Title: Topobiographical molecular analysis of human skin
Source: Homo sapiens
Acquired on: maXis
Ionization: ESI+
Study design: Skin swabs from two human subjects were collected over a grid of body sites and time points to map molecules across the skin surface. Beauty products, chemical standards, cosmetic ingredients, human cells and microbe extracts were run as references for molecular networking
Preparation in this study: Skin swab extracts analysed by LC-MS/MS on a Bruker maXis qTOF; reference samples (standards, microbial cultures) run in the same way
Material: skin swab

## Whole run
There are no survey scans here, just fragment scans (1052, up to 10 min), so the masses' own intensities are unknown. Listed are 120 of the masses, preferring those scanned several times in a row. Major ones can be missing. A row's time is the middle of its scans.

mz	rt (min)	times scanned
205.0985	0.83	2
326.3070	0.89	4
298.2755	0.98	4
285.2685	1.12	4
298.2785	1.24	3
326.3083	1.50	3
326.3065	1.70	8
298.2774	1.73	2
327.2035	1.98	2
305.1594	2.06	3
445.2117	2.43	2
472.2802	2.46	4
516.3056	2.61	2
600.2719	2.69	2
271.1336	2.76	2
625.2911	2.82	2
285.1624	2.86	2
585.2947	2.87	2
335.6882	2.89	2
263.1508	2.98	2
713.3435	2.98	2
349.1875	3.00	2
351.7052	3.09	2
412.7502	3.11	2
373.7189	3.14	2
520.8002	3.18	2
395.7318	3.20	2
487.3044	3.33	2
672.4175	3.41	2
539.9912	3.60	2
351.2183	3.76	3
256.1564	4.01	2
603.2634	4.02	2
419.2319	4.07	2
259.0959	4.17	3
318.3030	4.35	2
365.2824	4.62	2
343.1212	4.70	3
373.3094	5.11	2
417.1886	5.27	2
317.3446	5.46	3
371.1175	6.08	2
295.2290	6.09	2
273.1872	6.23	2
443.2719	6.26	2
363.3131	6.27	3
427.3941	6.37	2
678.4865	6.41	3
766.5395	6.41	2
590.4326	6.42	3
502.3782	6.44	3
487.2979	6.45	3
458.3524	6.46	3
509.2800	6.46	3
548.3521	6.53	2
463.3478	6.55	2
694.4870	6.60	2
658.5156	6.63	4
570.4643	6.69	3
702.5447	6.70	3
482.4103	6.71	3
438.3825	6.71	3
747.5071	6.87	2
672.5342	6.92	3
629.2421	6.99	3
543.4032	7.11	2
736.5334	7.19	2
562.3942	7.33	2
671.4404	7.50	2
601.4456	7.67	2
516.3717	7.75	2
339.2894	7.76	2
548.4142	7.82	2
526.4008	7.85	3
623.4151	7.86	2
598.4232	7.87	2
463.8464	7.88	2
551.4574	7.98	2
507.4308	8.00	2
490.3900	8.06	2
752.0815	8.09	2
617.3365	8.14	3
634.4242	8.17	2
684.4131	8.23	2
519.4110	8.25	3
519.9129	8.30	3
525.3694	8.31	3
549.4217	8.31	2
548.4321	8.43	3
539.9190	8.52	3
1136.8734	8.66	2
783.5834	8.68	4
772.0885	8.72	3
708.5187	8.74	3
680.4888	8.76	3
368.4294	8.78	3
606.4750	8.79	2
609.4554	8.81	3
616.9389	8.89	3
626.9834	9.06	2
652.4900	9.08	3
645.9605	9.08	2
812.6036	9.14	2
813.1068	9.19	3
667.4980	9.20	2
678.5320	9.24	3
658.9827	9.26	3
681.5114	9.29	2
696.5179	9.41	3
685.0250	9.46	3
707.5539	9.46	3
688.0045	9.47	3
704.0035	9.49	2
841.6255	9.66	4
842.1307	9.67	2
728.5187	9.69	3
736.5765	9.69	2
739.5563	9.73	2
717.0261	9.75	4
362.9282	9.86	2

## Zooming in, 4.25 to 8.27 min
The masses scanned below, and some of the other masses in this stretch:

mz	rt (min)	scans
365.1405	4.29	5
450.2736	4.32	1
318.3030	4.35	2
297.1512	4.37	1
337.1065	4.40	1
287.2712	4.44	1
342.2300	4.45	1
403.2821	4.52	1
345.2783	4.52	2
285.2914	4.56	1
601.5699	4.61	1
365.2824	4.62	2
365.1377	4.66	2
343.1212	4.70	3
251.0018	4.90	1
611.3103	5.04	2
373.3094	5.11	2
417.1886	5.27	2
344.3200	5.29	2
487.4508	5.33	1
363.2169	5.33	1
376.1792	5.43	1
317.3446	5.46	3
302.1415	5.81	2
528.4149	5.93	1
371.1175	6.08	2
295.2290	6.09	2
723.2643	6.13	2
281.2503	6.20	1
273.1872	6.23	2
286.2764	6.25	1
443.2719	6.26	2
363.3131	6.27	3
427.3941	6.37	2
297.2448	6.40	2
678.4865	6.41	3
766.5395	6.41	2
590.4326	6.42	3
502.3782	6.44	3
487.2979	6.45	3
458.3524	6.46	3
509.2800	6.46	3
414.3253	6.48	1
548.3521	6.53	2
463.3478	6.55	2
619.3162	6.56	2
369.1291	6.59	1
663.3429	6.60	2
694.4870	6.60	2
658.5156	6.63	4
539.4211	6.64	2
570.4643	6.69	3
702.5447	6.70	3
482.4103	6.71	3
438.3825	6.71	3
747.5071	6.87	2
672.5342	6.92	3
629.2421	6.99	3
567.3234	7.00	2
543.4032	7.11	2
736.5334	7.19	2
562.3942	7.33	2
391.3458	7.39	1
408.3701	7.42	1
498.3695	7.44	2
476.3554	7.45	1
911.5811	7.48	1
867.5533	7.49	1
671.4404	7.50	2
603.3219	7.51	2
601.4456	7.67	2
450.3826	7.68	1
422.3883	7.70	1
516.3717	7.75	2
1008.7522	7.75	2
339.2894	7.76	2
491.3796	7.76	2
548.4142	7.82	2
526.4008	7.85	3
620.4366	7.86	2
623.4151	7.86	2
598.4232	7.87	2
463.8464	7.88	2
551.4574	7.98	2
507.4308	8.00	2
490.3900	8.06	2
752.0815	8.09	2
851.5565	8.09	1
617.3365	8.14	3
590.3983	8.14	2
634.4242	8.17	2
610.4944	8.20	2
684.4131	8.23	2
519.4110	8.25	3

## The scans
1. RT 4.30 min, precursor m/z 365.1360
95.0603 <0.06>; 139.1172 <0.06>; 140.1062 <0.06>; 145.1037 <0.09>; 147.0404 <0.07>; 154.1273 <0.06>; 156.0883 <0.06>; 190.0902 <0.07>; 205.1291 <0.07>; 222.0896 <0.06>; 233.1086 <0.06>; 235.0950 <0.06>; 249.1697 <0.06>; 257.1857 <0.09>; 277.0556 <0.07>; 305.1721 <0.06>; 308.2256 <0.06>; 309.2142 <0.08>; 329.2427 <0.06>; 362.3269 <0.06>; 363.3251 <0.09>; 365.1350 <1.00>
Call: Composition C20H22NaO5+; not identified further. Another ion of the same compound would help confirm this.

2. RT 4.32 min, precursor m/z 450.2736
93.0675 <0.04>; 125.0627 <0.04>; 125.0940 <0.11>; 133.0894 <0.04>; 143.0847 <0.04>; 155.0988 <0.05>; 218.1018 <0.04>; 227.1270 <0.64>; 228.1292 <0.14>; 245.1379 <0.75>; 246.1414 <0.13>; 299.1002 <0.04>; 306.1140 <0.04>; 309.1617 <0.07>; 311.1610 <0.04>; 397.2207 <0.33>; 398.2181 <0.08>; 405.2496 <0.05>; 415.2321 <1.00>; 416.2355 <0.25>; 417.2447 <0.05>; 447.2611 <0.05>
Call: Best ion formula, uncertain: C21H40NO9+.
Assigned peaks: 93.0675 C7H9+ | 125.0940 C8H13O+ | 143.0847 C11H11+ | 218.1018 C9H16NO5+ | 227.1270 C12H19O4+ | 245.1379 C12H21O5+ | 306.1140 C12H20NO8+ | 397.2207 C21H33O7+ loss of 2 H2O + NH3 | 398.2181 C20H32NO7+ | 405.2496 C20H37O8+ loss of CH3NO | 415.2321 C21H35O8+ loss of H2O + NH3

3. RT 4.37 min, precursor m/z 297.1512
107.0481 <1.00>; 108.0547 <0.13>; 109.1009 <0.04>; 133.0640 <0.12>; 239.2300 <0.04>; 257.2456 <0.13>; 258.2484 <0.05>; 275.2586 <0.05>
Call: Likely formula C19H20O3 ([M+H]+, ion C19H21O3+). Confidence 0.76.
Assigned peaks: 107.0481 C7H7O+ | 109.1009 C8H13+ | 133.0640 C9H9O+
Structure candidates for C19H20O3 [M+H]+, most likely first: Platyphyllenone, O=C(C=CCCc1ccc(O)cc1)CCc1ccc(O)cc1, p=20% | none of these, p=80%

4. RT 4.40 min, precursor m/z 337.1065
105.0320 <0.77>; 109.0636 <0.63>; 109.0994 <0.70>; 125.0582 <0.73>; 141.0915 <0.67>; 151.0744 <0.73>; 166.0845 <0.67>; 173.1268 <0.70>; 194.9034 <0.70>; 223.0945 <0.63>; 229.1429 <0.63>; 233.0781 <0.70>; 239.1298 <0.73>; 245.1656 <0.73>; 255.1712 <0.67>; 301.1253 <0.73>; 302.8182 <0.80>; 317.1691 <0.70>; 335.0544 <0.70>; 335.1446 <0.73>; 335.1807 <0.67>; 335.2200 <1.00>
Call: Best ion formula, uncertain: C18H18NaO5+. Another ion of the same compound would help confirm this.

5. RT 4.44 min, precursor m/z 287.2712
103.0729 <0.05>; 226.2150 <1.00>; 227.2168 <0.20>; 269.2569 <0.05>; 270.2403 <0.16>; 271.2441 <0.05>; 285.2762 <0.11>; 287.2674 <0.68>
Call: Likely formula C16H34N2O2 ([M+H]+, ion C16H35N2O2+). Confidence 0.94.
Assigned peaks: 103.0729 C5H11O2+ | 226.2150 C14H28NO+ loss of C2H7NO | 269.2569 C16H33N2O+ loss of H2O | 270.2403 C16H32NO2+ loss of NH3 | 287.2674 C16H35N2O2+ (precursor)
Structure candidates for C16H34N2O2 [M+H]+, most likely first: N-[2-(2-hydroxyethylamino)ethyl]dodecanamide, CCCCCCCCCCCC(=O)NCCNCCO, p=47% | N-(2-aminoethyl)-N-(2-hydroxyethyl)dodecanamide, CCCCCCCCCCCC(=O)N(CCN)CCO, p=5% | none of these, p=48%

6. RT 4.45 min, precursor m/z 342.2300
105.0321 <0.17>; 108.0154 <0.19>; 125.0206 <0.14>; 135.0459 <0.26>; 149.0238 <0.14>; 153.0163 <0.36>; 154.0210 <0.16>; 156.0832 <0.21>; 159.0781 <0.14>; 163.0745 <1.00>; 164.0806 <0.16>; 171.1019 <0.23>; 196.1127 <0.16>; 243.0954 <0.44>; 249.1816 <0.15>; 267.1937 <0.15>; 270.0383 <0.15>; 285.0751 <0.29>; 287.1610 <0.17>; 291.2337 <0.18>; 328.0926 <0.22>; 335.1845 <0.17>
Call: Best ion formula, uncertain: C18H32NO5+. A better scan would help confirm this. Much of the strong signal is not assigned to this ion.

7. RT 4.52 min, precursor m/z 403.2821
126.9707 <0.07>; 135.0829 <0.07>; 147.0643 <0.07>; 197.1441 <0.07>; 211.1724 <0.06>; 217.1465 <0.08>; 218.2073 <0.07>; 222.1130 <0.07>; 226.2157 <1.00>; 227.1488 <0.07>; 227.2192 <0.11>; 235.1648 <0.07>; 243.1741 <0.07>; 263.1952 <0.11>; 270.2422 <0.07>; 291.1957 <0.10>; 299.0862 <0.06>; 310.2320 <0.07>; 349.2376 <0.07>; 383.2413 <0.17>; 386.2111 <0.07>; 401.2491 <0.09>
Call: Best ion formula, uncertain: C20H39N2O6+. Confidence 0.58.
Assigned peaks: 147.0643 C6H11O4+ | 226.2157 C14H28NO+ | 235.1648 C10H23N2O4+ | 243.1741 C17H23O+ | 263.1952 C12H27N2O4+ | 270.2422 C16H32NO2+ | 291.1957 C18H27O3+
Structure candidates for C20H38N2O6 [M+H]+, most likely first: CCCCCCCCCCCC(=O)NCCN(CCOCC(=O)O)CC(=O)O, p=44% | none of these, p=56%

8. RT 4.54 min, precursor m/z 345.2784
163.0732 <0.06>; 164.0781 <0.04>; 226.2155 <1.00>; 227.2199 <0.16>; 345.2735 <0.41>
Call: [M+H]+ of C18H36N2O4; a weak lead is CCCCCCCCCCCC(=O)NCCN(CCO)CC(=O)O or something close to it. Confidence 0.68. Likely class: Carboxylic acids and derivatives.
Assigned peaks: 163.0732 C10H11O2+ | 226.2155 C14H28NO+ | 345.2735 C18H37N2O4+ (precursor)

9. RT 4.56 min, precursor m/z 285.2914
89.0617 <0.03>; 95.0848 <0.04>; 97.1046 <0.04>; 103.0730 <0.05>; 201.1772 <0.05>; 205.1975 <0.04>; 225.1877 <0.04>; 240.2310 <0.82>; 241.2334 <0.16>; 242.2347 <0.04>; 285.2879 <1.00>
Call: Best ion formula, uncertain: C17H37N2O+. A better scan would help confirm this. Confidence 0.68.
Assigned peaks: 95.0848 C7H11+ | 240.2310 C15H30NO+ loss of C2H7N | 285.2879 C17H37N2O+ (precursor)
Structure candidates for C17H36N2O [M+H]+, most likely first: N-[2-(dimethylamino)ethyl]tridecanamide, CCCCCCCCCCCCC(=O)NCCN(C)C, p=9% | N-[3-(Dimethylamino)propyl]dodecanamide, CCCCCCCCCCCC(=O)NCCCN(C)C, p=8% | N-[3-(ethylamino)propyl]dodecanamide, CCCCCCCCCCCC(=O)NCCCNCC, p=4% | none of these, p=79%

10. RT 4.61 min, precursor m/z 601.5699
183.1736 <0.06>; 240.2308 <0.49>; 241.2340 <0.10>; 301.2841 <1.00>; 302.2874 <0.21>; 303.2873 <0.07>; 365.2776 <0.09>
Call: Composition C34H73N4O4+; not identified further. Confidence 0.91.
Assigned peaks: 183.1736 C12H23O+ | 240.2308 C15H30NO+

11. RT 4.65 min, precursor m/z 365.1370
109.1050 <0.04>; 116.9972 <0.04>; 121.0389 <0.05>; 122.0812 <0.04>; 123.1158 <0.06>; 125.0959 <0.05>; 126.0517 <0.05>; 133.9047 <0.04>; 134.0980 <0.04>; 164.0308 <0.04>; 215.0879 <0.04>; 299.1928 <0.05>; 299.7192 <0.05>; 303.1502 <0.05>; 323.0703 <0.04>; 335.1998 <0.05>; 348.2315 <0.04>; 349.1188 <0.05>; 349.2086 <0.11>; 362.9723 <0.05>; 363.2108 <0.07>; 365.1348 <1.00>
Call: Best ion formula, uncertain: C20H22NaO5+. Another ion of the same compound would help confirm this.

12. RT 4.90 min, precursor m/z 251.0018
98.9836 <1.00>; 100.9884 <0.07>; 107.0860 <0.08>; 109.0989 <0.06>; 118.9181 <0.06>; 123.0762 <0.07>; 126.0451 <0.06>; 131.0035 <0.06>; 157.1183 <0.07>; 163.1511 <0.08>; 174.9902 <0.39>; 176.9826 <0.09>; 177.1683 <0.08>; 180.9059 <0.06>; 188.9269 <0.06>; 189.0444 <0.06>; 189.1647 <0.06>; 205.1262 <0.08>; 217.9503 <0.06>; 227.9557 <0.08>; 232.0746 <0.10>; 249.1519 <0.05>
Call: Likely Bis-(1-chloro-2-propyl) phosphate, CC(CCl)OP(=O)(O)OC(C)CCl (C6H13Cl2O4P, [M+H]+). Confidence 0.70.
Assigned peaks: 188.9269 C3H4Cl2O3P+
Structure candidates for C6H13Cl2O4P [M+H]+, most likely first: Bis-(1-chloro-2-propyl) phosphate, CC(CCl)OP(=O)(O)OC(C)CCl, p=70% | none of these, p=30%

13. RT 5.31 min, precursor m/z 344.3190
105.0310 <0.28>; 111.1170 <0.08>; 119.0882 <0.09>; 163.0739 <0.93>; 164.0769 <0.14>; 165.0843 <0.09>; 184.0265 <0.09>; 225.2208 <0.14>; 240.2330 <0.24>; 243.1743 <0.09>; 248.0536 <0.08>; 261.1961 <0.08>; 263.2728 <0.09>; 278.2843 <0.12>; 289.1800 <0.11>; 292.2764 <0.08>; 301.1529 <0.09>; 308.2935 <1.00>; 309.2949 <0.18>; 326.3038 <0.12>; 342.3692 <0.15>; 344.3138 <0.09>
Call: Best ion formula, uncertain: C20H42NO3+.

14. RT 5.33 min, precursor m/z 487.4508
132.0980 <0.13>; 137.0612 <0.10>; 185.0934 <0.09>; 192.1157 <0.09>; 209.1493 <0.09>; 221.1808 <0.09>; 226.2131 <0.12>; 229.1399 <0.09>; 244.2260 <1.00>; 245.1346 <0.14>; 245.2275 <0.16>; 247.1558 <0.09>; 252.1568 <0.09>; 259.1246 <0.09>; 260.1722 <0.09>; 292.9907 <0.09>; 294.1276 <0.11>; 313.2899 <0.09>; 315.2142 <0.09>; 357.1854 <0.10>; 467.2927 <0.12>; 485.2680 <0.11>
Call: Best ion formula, uncertain: C28H59N2O4+. A better scan would help confirm this. Confidence 0.71.
Assigned peaks: 209.1493 C8H21N2O4+ | 226.2131 C14H28NO+ | 229.1399 C12H21O4+ | 244.2260 C14H30NO2+

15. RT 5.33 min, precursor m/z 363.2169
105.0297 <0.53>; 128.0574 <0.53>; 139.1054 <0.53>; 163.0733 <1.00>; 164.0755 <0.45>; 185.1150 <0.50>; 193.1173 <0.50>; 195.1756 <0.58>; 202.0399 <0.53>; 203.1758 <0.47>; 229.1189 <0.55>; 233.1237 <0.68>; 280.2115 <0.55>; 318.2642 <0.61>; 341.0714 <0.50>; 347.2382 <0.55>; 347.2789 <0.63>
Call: Best ion formula, uncertain: C21H31O5+. A better scan would help confirm this.

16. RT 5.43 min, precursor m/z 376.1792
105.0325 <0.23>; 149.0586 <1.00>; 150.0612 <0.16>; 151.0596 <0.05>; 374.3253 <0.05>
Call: Triethylene glycol dibenzoate, O=C(OCCOCCOCCOC(=O)c1ccccc1)c1ccccc1; C20H22O6, [M+NH4]+. No standard was run. Confidence 0.93. Likely class: Benzene and substituted derivatives.
Assigned peaks: 105.0325 C7H5O+ benzoyl | 149.0586 C9H9O2+ (piece *CCOC(=O)c1ccccc1) | 151.0596 C5H11O5+
Structure candidates for C20H22O6 [M+NH4]+, most likely first: Triethylene glycol dibenzoate, O=C(OCCOCCOCCOC(=O)c1ccccc1)c1ccccc1, p=93% | none of these, p=7%

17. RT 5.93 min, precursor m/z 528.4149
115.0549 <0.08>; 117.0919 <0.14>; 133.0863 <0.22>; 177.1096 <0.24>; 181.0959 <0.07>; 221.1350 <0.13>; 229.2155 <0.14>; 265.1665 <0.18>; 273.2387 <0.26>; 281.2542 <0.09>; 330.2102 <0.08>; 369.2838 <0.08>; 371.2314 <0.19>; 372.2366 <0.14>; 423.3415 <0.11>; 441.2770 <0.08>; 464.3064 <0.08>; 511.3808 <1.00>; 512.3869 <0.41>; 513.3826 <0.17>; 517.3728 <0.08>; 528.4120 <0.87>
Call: Likely formula C26H54O9 ([M+NH4]+, ion C26H58NO9+). Confidence 0.91. Likely class: Organooxygen compounds.
Assigned peaks: 115.0549 C9H7+ | 117.0919 C6H13O2+ | 133.0863 C6H13O3+ | 177.1096 C8H17O4+ | 221.1350 C10H21O5+ | 229.2155 C14H29O2+ | 273.2387 C16H33O3+ | 511.3808 C26H55O9+ loss of NH3 | 528.4120 C26H58NO9+ (precursor)
Structure candidates for C26H54O9 [M+NH4]+, most likely first: CCCCCCCCCCOCCOCCOCCOCCOCCOCCOCCOCCO, p=48% | CC(C)CCCCCCCOCCOCCOCCOCCOCCOCCOCCOCCO, p=5% | CCCCCC(CCC)COCCOCCOCCOCCOCCOCCOCCOCCO, p=4% | none of these, p=43%

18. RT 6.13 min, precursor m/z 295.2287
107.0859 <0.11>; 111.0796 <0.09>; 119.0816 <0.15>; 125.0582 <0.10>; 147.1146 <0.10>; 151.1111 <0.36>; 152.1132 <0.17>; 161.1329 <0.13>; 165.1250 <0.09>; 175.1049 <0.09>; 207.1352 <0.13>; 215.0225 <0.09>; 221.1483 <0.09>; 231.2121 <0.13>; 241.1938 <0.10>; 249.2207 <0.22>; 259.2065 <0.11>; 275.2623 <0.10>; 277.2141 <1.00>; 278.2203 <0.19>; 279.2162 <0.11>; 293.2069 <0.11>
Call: Composition C18H31O3+; not identified further. Confidence 0.98.
Assigned peaks: 107.0859 C8H11+ | 111.0796 C7H11O+ | 125.0582 C7H9O2+ | 147.1146 C11H15+ | 151.1111 C10H15O+ | 161.1329 C12H17+ | 165.1250 C11H17O+ | 207.1352 C13H19O2+ loss of C5H12O | 231.2121 C17H27+ loss of CH2O2 + H2O | 241.1938 C18H25+ loss of 3 H2O | 249.2207 C17H29O+ loss of CH2O2 | 259.2065 C18H27O+ loss of 2 H2O | 277.2141 C18H29O2+ loss of H2O

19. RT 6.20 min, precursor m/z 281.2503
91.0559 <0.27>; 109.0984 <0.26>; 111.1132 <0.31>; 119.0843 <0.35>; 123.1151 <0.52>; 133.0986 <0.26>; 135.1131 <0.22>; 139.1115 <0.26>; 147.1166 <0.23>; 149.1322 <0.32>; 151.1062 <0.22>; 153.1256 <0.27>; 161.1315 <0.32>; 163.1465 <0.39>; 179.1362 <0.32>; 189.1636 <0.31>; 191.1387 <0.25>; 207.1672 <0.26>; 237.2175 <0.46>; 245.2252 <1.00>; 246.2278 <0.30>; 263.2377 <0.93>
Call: Composition C18H33O2+; not identified further. Confidence 0.91.
Assigned peaks: 119.0843 C9H11+ | 123.1151 C9H15+ | 133.0986 C10H13+ | 139.1115 C9H15O+ | 147.1166 C11H15+ | 149.1322 C11H17+ | 153.1256 C10H17O+ | 163.1465 C12H19+ | 237.2175 C16H29O+ loss of C2H4O | 245.2252 C18H29+ loss of 2 H2O | 263.2377 C18H31O+ loss of H2O

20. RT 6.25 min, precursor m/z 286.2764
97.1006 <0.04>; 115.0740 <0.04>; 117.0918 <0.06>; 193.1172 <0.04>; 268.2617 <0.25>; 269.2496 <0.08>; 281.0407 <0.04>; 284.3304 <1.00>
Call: Best ion formula, uncertain: C17H36NO2+. Much of the strong signal is not assigned to this ion.

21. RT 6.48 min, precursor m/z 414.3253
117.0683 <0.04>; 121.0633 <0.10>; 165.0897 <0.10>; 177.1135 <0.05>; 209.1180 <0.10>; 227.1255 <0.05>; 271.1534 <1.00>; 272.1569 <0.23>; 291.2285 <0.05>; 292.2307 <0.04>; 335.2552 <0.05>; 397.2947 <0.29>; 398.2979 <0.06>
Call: Likely formula C23H40O5 ([M+NH4]+, ion C23H44NO5+). Confidence 0.90.
Assigned peaks: 117.0683 C9H9+ | 121.0633 C8H9O+ | 165.0897 C10H13O2+ | 227.1255 C12H19O4+ | 271.1534 C14H23O5+ | 335.2552 C21H35O3+ | 397.2947 C23H41O5+ loss of NH3
Structure candidates for C23H40O5 [M+NH4]+, most likely first: CCCCCCC(C)(C)c1ccc(OCCOCCOCCOCCO)cc1, p=49% | nonoxynol 4, CCCCCCCCCc1ccc(OCCOCCOCCOCCO)cc1, p=11% | none of these, p=40%

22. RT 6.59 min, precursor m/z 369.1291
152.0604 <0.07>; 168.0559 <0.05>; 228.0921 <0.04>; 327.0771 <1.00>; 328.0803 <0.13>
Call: Likely 2-Isopropylphenyl diphenyl phosphate, CC(C)c1ccccc1OP(=O)(Oc1ccccc1)Oc1ccccc1 or a close isomer (C21H21O4P, [M+H]+). Confidence 0.75.
Assigned peaks: 327.0771 C18H16O4P+ loss of C3H6
Structure candidates for C21H21O4P [M+H]+, most likely first: 2-Isopropylphenyl diphenyl phosphate, CC(C)c1ccccc1OP(=O)(Oc1ccccc1)Oc1ccccc1, p=43% | diphenyl (4-propan-2-ylphenyl) phosphate, CC(C)c1ccc(OP(=O)(Oc2ccccc2)Oc2ccccc2)cc1, p=11% | diphenyl (3-propan-2-ylphenyl) phosphate, CC(C)c1cccc(OP(=O)(Oc2ccccc2)Oc2ccccc2)c1, p=6% | none of these, p=40%

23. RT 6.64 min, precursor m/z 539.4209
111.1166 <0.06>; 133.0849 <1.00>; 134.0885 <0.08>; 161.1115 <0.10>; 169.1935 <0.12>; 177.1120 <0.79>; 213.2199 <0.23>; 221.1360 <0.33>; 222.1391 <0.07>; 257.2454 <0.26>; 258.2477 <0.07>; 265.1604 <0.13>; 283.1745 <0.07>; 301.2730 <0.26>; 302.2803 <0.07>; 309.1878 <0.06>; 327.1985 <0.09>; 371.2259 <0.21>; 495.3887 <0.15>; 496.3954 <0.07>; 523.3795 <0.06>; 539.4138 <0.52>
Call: Likely formula C28H58O9 ([M+H]+, ion C28H59O9+). Confidence 0.94. Likely class: Organooxygen compounds.
Assigned peaks: 111.1166 C8H15+ | 133.0849 C6H13O3+ | 169.1935 C12H25+ | 177.1120 C8H17O4+ | 213.2199 C14H29O+ | 221.1360 C10H21O5+ | 257.2454 C16H33O2+ | 265.1604 C12H25O6+ | 283.1745 C12H27O7+ | 301.2730 C18H37O3+ | 309.1878 C14H29O7+ | 327.1985 C14H31O8+ | 371.2259 C16H35O9+ | 495.3887 C26H55O8+ loss of C2H4O | 523.3795 C27H55O9+ loss of CH4 | 539.4138 C28H59O9+ (precursor)
Structure candidates for C28H58O9 [M+H]+, most likely first: Octaethylene glycol monododecyl ether, CCCCCCCCCCCCOCCOCCOCCOCCOCCOCCOCCOCCO, p=50% | none of these, p=50%

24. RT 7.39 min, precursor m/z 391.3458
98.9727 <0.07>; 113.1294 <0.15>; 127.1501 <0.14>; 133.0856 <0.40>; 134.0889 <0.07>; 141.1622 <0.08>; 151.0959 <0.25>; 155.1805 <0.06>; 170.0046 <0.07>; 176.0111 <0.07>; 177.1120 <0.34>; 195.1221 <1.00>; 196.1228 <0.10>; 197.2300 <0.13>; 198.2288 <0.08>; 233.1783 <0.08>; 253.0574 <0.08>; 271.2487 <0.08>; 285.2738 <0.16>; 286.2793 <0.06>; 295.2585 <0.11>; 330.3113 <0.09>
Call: Best ion formula, uncertain: C22H47O5+. Confidence 0.72.
Assigned peaks: 141.1622 C10H21+ | 151.0959 C6H15O4+ | 195.1221 C8H19O5+ | 285.2738 C18H37O2+ | 295.2585 C19H35O2+
Structure candidates for C22H46O5 [M+H]+, most likely first: 2-[2-[2-(2-tetradecoxyethoxy)ethoxy]ethoxy]ethanol, CCCCCCCCCCCCCCOCCOCCOCCOCCO, p=30% | none of these, p=70%

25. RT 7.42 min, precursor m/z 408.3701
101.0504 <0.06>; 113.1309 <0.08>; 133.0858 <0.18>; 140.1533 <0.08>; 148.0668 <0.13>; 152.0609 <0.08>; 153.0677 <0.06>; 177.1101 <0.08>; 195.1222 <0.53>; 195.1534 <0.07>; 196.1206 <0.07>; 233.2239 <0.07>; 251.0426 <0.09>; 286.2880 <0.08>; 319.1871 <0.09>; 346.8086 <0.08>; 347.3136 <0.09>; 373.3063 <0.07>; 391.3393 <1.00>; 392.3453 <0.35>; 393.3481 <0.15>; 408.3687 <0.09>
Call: [M+NH4]+ of C22H46O5; a weak lead is 2-[2-[2-(2-tetradecoxyethoxy)ethoxy]ethoxy]ethanol, CCCCCCCCCCCCCCOCCOCCOCCOCCO or something close to it. Confidence 0.58. Likely class: Organooxygen compounds.
Assigned peaks: 113.1309 C8H17+ | 195.1222 C8H19O5+ | 347.3136 C20H43O4+ loss of C2H7NO | 391.3393 C22H47O5+ loss of NH3 | 408.3687 C22H50NO5+ (precursor)

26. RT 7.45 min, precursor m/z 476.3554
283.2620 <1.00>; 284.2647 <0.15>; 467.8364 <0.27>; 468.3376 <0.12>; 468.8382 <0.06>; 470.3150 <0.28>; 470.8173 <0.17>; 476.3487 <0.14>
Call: Best ion formula, uncertain: C23H51NNaO7+. Another ion of the same compound would help confirm this.

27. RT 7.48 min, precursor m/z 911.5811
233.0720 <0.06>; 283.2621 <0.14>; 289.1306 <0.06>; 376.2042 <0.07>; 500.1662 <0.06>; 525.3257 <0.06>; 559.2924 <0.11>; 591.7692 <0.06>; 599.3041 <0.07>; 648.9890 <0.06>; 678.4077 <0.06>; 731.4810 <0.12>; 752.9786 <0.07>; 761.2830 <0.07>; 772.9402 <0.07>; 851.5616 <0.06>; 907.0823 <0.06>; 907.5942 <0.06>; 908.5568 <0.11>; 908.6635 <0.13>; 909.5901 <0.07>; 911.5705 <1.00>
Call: Best ion formula, uncertain: C48H89KO11P+. Another ion of the same compound would help confirm this.

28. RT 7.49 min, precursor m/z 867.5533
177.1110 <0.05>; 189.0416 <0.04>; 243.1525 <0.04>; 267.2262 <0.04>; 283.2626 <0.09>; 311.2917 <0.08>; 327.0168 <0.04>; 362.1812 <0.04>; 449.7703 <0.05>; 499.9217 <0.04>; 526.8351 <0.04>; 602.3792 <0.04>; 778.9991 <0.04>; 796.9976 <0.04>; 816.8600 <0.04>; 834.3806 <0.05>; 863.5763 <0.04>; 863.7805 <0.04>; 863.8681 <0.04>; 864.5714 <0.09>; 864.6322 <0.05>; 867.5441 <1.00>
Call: Best ion formula, uncertain: C46H85KO10P+. Another ion of the same compound would help confirm this.

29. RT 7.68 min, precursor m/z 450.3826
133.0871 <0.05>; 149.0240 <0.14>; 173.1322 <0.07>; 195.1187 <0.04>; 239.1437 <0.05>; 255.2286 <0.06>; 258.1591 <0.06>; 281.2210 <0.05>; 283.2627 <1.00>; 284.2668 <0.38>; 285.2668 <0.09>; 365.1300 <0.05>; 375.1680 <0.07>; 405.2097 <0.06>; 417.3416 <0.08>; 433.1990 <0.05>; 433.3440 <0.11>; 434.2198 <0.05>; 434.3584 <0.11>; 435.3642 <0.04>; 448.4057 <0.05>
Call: Best ion formula, uncertain: C24H52NO6+. A better scan would help confirm this. Much of the strong signal is not assigned to this ion.

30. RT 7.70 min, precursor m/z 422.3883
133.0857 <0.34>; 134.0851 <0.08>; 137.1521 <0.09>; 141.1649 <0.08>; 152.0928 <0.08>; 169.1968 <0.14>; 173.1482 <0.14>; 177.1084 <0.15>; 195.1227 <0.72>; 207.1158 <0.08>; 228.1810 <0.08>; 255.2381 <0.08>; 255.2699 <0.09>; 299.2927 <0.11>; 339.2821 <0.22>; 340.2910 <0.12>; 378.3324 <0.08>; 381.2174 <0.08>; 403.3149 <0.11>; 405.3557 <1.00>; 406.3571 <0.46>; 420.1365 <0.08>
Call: Likely formula C23H48O5 ([M+NH4]+, ion C23H52NO5+). Confidence 0.91.
Assigned peaks: 141.1649 C10H21+ | 195.1227 C8H19O5+ | 405.3557 C23H49O5+ loss of NH3
Structure candidates for C23H48O5 [M+NH4]+, most likely first: 2-[2-[2-(2-pentadecoxyethoxy)ethoxy]ethoxy]ethanol, CCCCCCCCCCCCCCCOCCOCCOCCOCCO, p=46% | CC(C)CCCC(C)CCCC(C)CCOCCOCCOCCOCCO, p=4% | none of these, p=50%

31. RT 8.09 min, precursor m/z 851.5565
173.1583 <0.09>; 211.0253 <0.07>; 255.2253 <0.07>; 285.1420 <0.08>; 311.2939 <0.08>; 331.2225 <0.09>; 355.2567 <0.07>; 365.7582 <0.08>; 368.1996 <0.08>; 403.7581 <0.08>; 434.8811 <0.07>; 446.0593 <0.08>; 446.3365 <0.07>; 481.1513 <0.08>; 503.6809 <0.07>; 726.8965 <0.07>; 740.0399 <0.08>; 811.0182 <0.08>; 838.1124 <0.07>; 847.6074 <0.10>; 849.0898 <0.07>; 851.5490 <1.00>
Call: Best ion formula, uncertain: C42H84KO14+. Another ion of the same compound would help confirm this.

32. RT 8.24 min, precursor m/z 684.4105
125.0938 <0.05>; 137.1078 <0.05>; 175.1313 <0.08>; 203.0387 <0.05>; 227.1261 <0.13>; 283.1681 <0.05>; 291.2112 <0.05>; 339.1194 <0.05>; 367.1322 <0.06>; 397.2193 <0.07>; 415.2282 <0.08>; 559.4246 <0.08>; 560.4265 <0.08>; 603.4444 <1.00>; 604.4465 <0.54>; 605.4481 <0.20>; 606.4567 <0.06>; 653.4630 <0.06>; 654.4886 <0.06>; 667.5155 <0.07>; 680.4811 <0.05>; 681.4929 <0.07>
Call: Best ion formula, uncertain: C31H64NaO12S+. The selected precursor is its M+1 isotope peak. Confidence 0.65.

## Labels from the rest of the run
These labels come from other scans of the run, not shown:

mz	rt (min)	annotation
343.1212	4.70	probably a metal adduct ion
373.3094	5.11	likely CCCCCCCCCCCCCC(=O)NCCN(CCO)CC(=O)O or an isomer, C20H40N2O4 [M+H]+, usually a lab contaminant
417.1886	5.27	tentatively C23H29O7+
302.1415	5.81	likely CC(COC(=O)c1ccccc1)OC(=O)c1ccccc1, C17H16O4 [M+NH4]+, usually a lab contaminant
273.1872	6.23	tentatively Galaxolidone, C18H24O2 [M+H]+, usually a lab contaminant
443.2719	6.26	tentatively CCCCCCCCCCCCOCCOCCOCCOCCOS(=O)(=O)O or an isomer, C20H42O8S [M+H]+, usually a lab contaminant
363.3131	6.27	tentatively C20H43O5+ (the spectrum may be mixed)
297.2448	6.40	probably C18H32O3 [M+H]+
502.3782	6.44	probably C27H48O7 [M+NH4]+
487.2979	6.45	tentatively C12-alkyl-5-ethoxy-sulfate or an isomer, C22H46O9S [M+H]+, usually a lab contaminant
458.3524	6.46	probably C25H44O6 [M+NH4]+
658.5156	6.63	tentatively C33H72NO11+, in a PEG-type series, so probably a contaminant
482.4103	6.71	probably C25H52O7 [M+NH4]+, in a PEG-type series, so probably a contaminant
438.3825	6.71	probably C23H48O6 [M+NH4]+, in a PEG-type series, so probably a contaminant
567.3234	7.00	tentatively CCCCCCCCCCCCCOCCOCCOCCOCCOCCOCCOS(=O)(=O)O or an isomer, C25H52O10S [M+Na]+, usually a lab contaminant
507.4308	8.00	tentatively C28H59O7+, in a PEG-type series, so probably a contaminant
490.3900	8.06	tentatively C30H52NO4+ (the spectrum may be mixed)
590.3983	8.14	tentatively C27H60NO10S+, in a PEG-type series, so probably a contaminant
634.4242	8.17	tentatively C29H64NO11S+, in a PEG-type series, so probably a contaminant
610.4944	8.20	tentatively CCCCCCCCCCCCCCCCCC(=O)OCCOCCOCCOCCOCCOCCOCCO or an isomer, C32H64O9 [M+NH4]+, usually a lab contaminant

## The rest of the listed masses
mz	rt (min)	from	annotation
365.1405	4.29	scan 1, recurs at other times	probably C20H22NaO5+ (perhaps background, or a peak's tail)
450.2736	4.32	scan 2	tentatively C21H40NO9+
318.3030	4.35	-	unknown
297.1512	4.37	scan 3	probably C19H20O3 [M+H]+
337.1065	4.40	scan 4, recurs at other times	tentatively C18H18NaO5+ (perhaps background, or a peak's tail)
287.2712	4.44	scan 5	probably C16H34N2O2 [M+H]+
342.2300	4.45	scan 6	tentatively C18H32NO5+ (the spectrum may be mixed)
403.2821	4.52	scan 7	tentatively C20H39N2O6+
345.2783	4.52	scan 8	tentatively CCCCCCCCCCCC(=O)NCCN(CCO)CC(=O)O or an isomer, C18H36N2O4 [M+H]+, usually a lab contaminant
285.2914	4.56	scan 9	tentatively C17H37N2O+
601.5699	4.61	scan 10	C34H73N4O4+
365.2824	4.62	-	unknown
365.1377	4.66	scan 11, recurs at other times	tentatively C20H22NaO5+ (perhaps background, or a peak's tail)
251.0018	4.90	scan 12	likely Bis-(1-chloro-2-propyl) phosphate, C6H13Cl2O4P [M+H]+, usually a lab contaminant
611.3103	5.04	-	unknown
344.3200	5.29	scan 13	tentatively C20H42NO3+
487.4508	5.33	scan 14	tentatively C28H59N2O4+
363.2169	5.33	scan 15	tentatively C21H31O5+
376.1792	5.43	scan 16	Triethylene glycol dibenzoate, C20H22O6 [M+NH4]+, usually a lab contaminant
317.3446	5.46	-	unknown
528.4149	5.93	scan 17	probably C26H54O9 [M+NH4]+
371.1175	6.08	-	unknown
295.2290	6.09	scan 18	C18H31O3+
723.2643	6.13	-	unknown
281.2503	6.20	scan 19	C18H33O2+
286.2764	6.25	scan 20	tentatively C17H36NO2+ (the spectrum may be mixed)
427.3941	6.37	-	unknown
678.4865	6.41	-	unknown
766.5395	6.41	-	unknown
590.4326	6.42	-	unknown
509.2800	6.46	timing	probably [M+Na]+ of the molecule that gives 487.2979 (tentatively C12-alkyl-5-ethoxy-sulfate or an isomer), usually a lab contaminant
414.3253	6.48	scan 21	probably C23H40O5 [M+NH4]+
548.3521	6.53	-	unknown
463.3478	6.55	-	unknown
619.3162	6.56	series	likely a PEG-type polymer or detergent, one of a series with steps of C2H4O
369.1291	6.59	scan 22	likely 2-Isopropylphenyl diphenyl phosphate or an isomer, C21H21O4P [M+H]+, usually a lab contaminant
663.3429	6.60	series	likely a PEG-type polymer or detergent, one of a series with steps of C2H4O
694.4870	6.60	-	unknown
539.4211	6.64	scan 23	probably C28H58O9 [M+H]+
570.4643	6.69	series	likely a PEG-type polymer or detergent, one of a series with steps of C2H4O
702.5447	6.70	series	likely a PEG-type polymer or detergent, one of a series with steps of C2H4O
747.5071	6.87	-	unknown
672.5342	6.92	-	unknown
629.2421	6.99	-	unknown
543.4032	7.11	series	likely a PEG-type polymer or detergent, one of a series with steps of C2H4O
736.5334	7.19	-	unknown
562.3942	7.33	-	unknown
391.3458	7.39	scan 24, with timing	probably [M+H]+ of the molecule that gives 408.3701 (C22H46O5), usually a lab contaminant
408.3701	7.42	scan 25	tentatively 2-[2-[2-(2-tetradecoxyethoxy)ethoxy]ethoxy]ethanol or an isomer, C22H46O5 [M+NH4]+, usually a lab contaminant
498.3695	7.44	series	likely a PEG-type polymer or detergent, one of a series with steps of C2H4O
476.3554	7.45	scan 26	tentatively C23H51NNaO7+, in a PEG-type series, so probably a contaminant
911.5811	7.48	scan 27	tentatively C48H89KO11P+
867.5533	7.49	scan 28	tentatively C46H85KO10P+
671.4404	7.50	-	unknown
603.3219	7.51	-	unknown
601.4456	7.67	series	likely a PEG-type polymer or detergent, one of a series with steps of C2H4O
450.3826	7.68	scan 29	tentatively C24H52NO6+ (the spectrum may be mixed)
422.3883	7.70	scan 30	probably C23H48O5 [M+NH4]+
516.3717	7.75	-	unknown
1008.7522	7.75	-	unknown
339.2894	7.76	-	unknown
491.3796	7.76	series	likely a PEG-type polymer or detergent, one of a series with steps of C2H4O
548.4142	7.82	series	likely a PEG-type polymer or detergent, one of a series with steps of C2H4O
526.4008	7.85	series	likely a PEG-type polymer or detergent, one of a series with steps of C2H4O
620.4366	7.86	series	likely a PEG-type polymer or detergent, one of a series with steps of C2H4O
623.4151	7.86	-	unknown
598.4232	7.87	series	likely a PEG-type polymer or detergent, one of a series with steps of C2H4O
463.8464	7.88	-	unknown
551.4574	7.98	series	likely a PEG-type polymer or detergent, one of a series with steps of C2H4O
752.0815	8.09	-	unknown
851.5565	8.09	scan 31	tentatively C42H84KO14+
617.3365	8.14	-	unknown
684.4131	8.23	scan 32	perhaps an isotope peak of C31H64NaO12S+
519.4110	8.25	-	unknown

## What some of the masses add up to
- At 6.45 min, 2 masses probably come from one molecule, tentatively C12-alkyl-5-ethoxy-sulfate or an isomer (C22H46O9S), usually a lab contaminant: 487.2979 [M+H]+ and 509.2800 [M+Na]+.
- At 7.42 min, 2 masses probably come from one molecule, tentatively 2-[2-[2-(2-tetradecoxyethoxy)ethoxy]ethoxy]ethanol or an isomer (C22H46O5), usually a lab contaminant: 408.3701 [M+NH4]+ and 391.3458 [M+H]+.